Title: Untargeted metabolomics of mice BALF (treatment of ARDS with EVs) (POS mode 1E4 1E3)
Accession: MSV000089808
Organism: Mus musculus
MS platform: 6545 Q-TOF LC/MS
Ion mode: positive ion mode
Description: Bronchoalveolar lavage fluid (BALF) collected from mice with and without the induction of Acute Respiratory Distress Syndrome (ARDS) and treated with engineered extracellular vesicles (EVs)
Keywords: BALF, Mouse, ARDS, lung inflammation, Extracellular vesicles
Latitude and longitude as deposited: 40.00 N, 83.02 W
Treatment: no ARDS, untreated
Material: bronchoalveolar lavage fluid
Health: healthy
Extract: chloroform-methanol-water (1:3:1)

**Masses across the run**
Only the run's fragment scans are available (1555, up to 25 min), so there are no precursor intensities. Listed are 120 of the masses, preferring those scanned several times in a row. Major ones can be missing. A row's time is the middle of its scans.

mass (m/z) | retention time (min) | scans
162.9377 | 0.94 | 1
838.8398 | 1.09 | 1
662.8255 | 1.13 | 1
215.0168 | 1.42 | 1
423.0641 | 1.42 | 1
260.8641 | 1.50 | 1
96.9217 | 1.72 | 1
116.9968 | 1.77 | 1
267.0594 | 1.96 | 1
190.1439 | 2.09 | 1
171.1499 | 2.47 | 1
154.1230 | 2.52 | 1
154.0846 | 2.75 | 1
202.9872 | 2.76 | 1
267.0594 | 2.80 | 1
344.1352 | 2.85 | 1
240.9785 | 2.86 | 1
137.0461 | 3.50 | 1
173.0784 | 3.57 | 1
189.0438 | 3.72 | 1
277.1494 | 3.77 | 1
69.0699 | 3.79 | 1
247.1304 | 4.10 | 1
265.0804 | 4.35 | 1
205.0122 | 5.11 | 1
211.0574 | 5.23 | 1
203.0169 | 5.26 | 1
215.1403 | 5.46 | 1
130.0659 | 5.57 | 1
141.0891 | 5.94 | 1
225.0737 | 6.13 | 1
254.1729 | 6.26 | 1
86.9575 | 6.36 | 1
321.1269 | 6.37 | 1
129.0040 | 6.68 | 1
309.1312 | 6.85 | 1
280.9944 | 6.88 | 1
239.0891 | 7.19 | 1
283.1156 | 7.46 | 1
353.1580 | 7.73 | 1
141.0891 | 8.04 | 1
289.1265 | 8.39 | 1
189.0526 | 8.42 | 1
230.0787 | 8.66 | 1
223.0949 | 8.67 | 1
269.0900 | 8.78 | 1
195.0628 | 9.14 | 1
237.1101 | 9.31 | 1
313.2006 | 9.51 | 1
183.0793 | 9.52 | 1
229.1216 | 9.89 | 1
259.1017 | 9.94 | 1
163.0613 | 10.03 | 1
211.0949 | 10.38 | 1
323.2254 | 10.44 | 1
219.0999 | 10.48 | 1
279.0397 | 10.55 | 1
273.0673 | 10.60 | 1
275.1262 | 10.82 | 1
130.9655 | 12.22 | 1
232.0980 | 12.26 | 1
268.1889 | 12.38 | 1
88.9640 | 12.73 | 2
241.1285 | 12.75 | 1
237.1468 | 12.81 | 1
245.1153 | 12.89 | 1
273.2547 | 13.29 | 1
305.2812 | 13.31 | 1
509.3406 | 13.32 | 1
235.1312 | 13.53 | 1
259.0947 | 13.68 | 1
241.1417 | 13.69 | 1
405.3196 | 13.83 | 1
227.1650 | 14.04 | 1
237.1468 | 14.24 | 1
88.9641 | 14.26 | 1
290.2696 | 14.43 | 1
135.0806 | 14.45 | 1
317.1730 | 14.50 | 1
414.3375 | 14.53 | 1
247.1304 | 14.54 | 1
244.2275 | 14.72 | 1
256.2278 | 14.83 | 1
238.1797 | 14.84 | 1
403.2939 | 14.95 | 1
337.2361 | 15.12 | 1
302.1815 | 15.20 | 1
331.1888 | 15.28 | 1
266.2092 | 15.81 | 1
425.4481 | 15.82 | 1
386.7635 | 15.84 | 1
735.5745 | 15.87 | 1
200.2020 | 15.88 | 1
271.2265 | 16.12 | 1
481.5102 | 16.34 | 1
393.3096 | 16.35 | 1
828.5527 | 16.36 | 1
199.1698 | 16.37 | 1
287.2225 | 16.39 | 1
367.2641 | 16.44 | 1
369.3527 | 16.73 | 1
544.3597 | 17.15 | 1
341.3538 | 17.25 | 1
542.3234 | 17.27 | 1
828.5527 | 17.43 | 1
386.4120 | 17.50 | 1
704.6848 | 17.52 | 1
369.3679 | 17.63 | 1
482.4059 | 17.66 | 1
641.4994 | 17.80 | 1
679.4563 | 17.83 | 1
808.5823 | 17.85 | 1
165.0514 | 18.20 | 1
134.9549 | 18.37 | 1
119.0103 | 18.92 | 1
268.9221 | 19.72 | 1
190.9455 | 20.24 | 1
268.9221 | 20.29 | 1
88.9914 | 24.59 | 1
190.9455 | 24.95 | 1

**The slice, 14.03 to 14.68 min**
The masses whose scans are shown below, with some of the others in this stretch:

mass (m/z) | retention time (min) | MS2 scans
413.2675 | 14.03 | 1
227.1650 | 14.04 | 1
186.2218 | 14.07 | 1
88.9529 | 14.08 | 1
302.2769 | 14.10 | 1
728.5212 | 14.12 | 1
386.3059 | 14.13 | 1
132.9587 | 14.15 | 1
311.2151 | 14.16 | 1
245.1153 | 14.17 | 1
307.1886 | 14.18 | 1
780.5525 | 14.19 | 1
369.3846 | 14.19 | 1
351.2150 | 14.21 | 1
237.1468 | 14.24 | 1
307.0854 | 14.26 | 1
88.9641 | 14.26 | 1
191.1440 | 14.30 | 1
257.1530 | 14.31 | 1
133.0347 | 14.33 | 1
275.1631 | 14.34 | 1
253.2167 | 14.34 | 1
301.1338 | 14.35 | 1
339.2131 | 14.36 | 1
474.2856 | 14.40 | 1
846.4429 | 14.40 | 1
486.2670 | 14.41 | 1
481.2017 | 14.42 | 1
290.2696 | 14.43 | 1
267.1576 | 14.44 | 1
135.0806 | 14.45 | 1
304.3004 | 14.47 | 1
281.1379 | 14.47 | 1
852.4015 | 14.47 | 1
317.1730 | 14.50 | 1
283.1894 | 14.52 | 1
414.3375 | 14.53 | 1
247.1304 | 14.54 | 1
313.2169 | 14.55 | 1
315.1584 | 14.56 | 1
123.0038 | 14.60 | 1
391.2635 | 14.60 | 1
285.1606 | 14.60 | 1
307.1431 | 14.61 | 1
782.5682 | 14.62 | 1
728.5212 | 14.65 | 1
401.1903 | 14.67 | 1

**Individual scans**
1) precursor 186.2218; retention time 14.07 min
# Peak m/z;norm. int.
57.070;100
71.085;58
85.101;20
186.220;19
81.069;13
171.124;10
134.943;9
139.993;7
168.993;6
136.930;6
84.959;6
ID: Composition C12H28N+; not identified further. May be an in-source fragment. Estimated probability 0.96.
Peaks: 57.070 C4H9+; 71.085 C5H11+; 85.101 C6H13+; 186.220 C12H28N+ (precursor)

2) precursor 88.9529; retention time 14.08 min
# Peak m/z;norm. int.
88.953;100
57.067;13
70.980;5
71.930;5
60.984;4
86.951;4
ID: Likely inorganic or metal-containing ion. Estimated probability 0.80.

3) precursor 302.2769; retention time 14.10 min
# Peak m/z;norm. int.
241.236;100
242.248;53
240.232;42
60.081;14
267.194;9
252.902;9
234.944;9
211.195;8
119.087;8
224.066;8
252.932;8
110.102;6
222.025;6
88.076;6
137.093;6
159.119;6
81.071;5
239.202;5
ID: No formula scored well. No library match.

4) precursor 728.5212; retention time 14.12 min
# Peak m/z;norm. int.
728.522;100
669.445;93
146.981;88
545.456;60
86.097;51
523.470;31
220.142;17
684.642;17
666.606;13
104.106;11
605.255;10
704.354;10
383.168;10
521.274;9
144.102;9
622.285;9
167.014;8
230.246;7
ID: Composition C38H76NNaO8P+; not identified further.

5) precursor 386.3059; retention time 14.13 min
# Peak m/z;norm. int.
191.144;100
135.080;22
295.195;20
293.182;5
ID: [M+NH4]+ of C25H36O2; best candidate, uncertain: 2,2'-Methylenebis(6-tert-butyl-4-ethylphenol), CCc1cc(Cc2cc(CC)cc(C(C)(C)C)c2O)c(O)c(C(C)(C)C)c1. Estimated probability 0.52. Likely class: Benzene and substituted derivatives.
Structure candidates for C25H36O2 [M+NH4]+, most likely first: 2,2'-Methylenebis(6-tert-butyl-4-ethylphenol), CCc1cc(Cc2cc(CC)cc(C(C)(C)C)c2O)c(O)c(C(C)(C)C)c1, p=52%; COc1c(Cc2cc(C)cc(C(C)(C)C)c2OC)cc(C)cc1C(C)(C)C, p=16%; other, p=32%
Peaks: 135.080 C9H11O+; 191.144 C13H19O+

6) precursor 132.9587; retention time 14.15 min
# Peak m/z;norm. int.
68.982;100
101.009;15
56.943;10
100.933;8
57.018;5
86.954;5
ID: Likely inorganic or metal-containing ion. Estimated probability 0.80.

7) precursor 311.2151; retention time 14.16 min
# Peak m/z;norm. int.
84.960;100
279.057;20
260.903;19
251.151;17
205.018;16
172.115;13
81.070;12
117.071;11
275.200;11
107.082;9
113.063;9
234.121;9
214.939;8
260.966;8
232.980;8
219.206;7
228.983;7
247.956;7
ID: No formula scored well. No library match.

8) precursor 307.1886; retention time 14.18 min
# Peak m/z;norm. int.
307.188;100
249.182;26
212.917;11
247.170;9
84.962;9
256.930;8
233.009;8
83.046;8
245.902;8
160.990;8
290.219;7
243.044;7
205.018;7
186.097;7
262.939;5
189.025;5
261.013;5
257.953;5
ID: Ion formula probably C16H28NaO4+.

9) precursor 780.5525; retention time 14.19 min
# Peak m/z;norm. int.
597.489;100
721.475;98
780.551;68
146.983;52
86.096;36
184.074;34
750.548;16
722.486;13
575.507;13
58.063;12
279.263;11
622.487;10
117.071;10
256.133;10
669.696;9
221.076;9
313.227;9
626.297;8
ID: Likely formula C42H80NO8P ([M+Na]+, ion C42H80NNaO8P+). Estimated probability 0.88. Likely class: Glycerophospholipids.
Peaks: 86.096 C5H12N+; 117.071 C9H9+; 146.983 C2H5NaO4P+; 256.133 C16H18NO2+; 722.486 C39H72NaO8P+•; 780.551 C42H80NNaO8P+ (precursor)

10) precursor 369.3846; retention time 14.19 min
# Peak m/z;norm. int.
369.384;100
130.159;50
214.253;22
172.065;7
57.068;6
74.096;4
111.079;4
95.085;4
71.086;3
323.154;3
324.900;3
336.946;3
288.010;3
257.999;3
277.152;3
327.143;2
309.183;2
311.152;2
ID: Likely formula C23H48N2O ([M+H]+, ion C23H49N2O+). Estimated probability 0.79.
Peaks: 71.086 C5H11+; 74.096 C4H12N+; 95.085 C7H11+; 130.159 C8H20N+; 214.253 C14H32N+; 369.384 C23H49N2O+ (precursor)

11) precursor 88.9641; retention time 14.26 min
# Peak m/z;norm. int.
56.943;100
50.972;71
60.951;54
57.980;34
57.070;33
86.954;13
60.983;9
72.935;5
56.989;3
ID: Likely inorganic or metal-containing ion. Estimated probability 0.80.

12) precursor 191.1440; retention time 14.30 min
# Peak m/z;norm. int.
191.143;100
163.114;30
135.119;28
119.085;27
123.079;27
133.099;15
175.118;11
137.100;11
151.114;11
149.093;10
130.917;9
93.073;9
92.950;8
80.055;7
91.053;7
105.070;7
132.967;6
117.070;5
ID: Ion formula probably C13H19O+.

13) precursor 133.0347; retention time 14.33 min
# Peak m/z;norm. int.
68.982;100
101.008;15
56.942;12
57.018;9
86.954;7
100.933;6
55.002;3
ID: Reads as magnesium adduct ion (MgC3H9O4+). Estimated probability 0.74.

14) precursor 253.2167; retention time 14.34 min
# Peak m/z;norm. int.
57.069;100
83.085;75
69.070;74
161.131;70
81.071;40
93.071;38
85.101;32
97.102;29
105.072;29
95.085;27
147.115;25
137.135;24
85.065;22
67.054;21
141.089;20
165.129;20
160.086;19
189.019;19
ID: Composition C16H29O2+; not identified further. A better scan would help confirm this. Estimated probability 0.98.
Structure candidates for C16H28O2 [M+H]+, most likely first: O=C1CCCCC=CCCCCCCCCCO1, p=22%; Cioteronel, CCC(CCCCC1CCC2CC(=O)CC12)OC, p=3%; other, p=75%
Peaks: 57.069 C4H9+; 67.054 C5H7+; 69.070 C5H9+; 81.071 C6H9+; 83.085 C6H11+; 85.065 C5H9O+; 85.101 C6H13+; 93.071 C7H9+; 97.102 C7H13+

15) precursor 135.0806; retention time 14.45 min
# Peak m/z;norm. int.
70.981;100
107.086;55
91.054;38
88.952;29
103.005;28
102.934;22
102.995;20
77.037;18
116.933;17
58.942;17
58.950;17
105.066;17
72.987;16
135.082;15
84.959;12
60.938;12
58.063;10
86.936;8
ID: Ion formula probably C9H11O+. Much of the strong signal is not assigned to this ion.

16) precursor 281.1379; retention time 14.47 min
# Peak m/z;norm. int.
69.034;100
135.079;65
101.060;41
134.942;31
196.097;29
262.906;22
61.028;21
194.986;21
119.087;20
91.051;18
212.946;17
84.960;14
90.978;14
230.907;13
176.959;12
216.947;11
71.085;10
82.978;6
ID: Neutral losses: C6H10O4 to 135.079. No formula scored well. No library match.

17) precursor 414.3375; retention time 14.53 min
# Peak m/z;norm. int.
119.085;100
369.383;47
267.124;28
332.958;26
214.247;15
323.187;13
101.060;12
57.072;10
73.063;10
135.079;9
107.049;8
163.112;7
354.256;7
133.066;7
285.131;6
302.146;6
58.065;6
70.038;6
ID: Ion formula probably C27H44NO2+. Much of the strong signal is not assigned to this ion.

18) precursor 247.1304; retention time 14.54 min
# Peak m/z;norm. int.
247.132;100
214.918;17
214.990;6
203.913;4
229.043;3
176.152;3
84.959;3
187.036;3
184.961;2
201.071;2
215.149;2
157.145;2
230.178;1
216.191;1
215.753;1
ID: Ion formula probably C13H20NaO3+. Another ion of the same compound would help confirm this.

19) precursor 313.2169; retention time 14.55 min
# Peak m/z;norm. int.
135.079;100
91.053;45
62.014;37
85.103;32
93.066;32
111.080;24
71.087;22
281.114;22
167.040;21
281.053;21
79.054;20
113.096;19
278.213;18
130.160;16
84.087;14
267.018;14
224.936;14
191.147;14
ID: Ion formula probably C21H29O2+.

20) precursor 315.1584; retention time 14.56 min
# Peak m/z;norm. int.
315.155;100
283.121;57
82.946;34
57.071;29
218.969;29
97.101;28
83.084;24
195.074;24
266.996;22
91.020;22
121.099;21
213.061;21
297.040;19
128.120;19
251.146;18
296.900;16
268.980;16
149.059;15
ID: No formula scored well. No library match.

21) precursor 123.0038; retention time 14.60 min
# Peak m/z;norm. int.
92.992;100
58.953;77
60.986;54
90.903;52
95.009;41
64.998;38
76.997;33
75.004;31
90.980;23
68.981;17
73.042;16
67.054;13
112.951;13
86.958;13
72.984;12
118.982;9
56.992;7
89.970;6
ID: Likely inorganic or metal-containing ion. A better scan would help confirm this. Estimated probability 0.78.

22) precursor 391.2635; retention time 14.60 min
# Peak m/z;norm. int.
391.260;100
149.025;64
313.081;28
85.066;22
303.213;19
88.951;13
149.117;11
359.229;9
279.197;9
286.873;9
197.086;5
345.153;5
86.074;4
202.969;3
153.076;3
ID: No formula scored well. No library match.

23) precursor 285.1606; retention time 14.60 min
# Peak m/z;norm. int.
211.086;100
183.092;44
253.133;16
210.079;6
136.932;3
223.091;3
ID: Likely formula C17H20N2O2 ([M+H]+, ion C17H21N2O2+). Estimated probability 0.94.
Peaks: 183.092 C12H11N2+; 211.086 C13H11N2O+ (C4H10O lost); 253.133 C16H17N2O+ (CH4O lost)

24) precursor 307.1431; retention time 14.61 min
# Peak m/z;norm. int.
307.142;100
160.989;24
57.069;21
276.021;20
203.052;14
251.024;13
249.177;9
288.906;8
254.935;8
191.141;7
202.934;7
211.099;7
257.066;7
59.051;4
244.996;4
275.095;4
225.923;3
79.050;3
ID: Appears at about the same time as scan 23, and together they fit one molecule, C17H20N2O2, as [M+H]+ there and [M+Na]+ here. The ion is then C17H20N2NaO2+.

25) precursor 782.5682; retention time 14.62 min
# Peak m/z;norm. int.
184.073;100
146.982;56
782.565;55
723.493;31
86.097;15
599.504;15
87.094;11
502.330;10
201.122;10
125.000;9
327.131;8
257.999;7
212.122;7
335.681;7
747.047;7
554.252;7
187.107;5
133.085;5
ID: Composition C42H82NNaO8P+; not identified further. Estimated probability 0.93. Likely class: Glycerophospholipids.
Peaks: 86.097 C5H12N+; 146.982 C2H5NaO4P+; 502.330 C26H49NO6P+; 723.493 C39H73NaO8P+ (C3H9N lost); 782.565 C42H82NNaO8P+ (precursor)

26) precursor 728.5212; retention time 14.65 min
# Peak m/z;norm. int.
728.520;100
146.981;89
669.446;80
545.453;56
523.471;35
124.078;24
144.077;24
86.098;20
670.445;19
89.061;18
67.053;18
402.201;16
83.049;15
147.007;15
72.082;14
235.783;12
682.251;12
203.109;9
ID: Likely formula C38H76NO8P ([M+Na]+, ion C38H76NNaO8P+). Estimated probability 0.76. Likely class: Glycerophospholipids.
Peaks: 72.082 C4H10N+; 83.049 C5H7O+; 146.981 C2H5NaO4P+; 402.201 C17H34NNaO6P+; 545.453 C33H62NaO4+; 669.446 C35H67NaO8P+ (C3H9N lost); 670.445 C34H66NNaO8P+ (C4H10 lost); 728.520 C38H76NNaO8P+ (precursor)

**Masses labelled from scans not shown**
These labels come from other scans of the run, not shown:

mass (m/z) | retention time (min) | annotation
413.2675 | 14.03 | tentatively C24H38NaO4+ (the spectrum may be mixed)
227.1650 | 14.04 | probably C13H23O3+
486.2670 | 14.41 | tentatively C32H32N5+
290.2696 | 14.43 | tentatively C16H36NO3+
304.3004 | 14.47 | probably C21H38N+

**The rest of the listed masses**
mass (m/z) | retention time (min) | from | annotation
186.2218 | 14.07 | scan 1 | probably C12H28N+
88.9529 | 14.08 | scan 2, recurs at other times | probably an inorganic or metal-containing ion (perhaps background, or a peak's tail)
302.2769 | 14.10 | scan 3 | unknown
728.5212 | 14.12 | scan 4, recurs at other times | probably C38H76NNaO8P+ (perhaps background, or a peak's tail)
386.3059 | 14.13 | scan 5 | tentatively 2,2'-Methylenebis(6-tert-butyl-4-ethylphenol), C25H36O2 [M+NH4]+, usually a lab contaminant
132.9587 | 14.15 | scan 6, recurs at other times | probably an inorganic or metal-containing ion (perhaps background, or a peak's tail)
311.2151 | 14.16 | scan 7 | unknown
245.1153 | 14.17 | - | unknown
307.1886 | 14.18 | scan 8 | tentatively C16H28NaO4+
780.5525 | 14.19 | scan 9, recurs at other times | probably C42H80NO8P [M+Na]+ (perhaps background, or a peak's tail)
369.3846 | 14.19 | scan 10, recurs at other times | probably C23H48N2O [M+H]+ (perhaps background, or a peak's tail)
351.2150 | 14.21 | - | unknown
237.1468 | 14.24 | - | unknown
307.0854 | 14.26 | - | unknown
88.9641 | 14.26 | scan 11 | probably an inorganic or metal-containing ion
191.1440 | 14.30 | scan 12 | tentatively C13H19O+
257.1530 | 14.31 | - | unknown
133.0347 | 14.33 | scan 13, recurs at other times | probably a magnesium adduct ion (perhaps background, or a peak's tail)
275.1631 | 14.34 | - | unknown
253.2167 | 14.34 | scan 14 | probably C16H29O2+
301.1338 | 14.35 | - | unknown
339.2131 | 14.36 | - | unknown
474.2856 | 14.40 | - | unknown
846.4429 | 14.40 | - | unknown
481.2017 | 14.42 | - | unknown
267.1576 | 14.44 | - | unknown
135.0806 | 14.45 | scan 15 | tentatively C9H11O+ (the spectrum may be mixed)
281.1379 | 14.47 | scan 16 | unknown
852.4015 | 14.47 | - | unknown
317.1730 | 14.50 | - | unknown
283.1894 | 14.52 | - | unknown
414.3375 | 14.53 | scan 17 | tentatively C27H44NO2+ (the spectrum may be mixed)
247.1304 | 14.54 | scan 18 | tentatively C13H20NaO3+
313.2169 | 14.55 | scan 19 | tentatively C21H29O2+
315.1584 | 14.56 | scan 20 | unknown
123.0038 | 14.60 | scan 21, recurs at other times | probably an inorganic or metal-containing ion (perhaps background, or a peak's tail)
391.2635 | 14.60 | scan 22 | unknown
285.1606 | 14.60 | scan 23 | probably C17H20N2O2 [M+H]+
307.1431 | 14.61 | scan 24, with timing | probably [M+Na]+ of the molecule that gives 285.1606 (C17H20N2O2)
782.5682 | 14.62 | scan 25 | C42H82NNaO8P+
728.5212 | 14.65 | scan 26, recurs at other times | probably C38H76NO8P [M+Na]+ (perhaps background, or a peak's tail)
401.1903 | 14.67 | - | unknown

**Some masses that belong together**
- At 14.60 min, 2 masses probably come from one molecule, C17H20N2O2: 285.1606 [M+H]+ and 307.1431 [M+Na]+.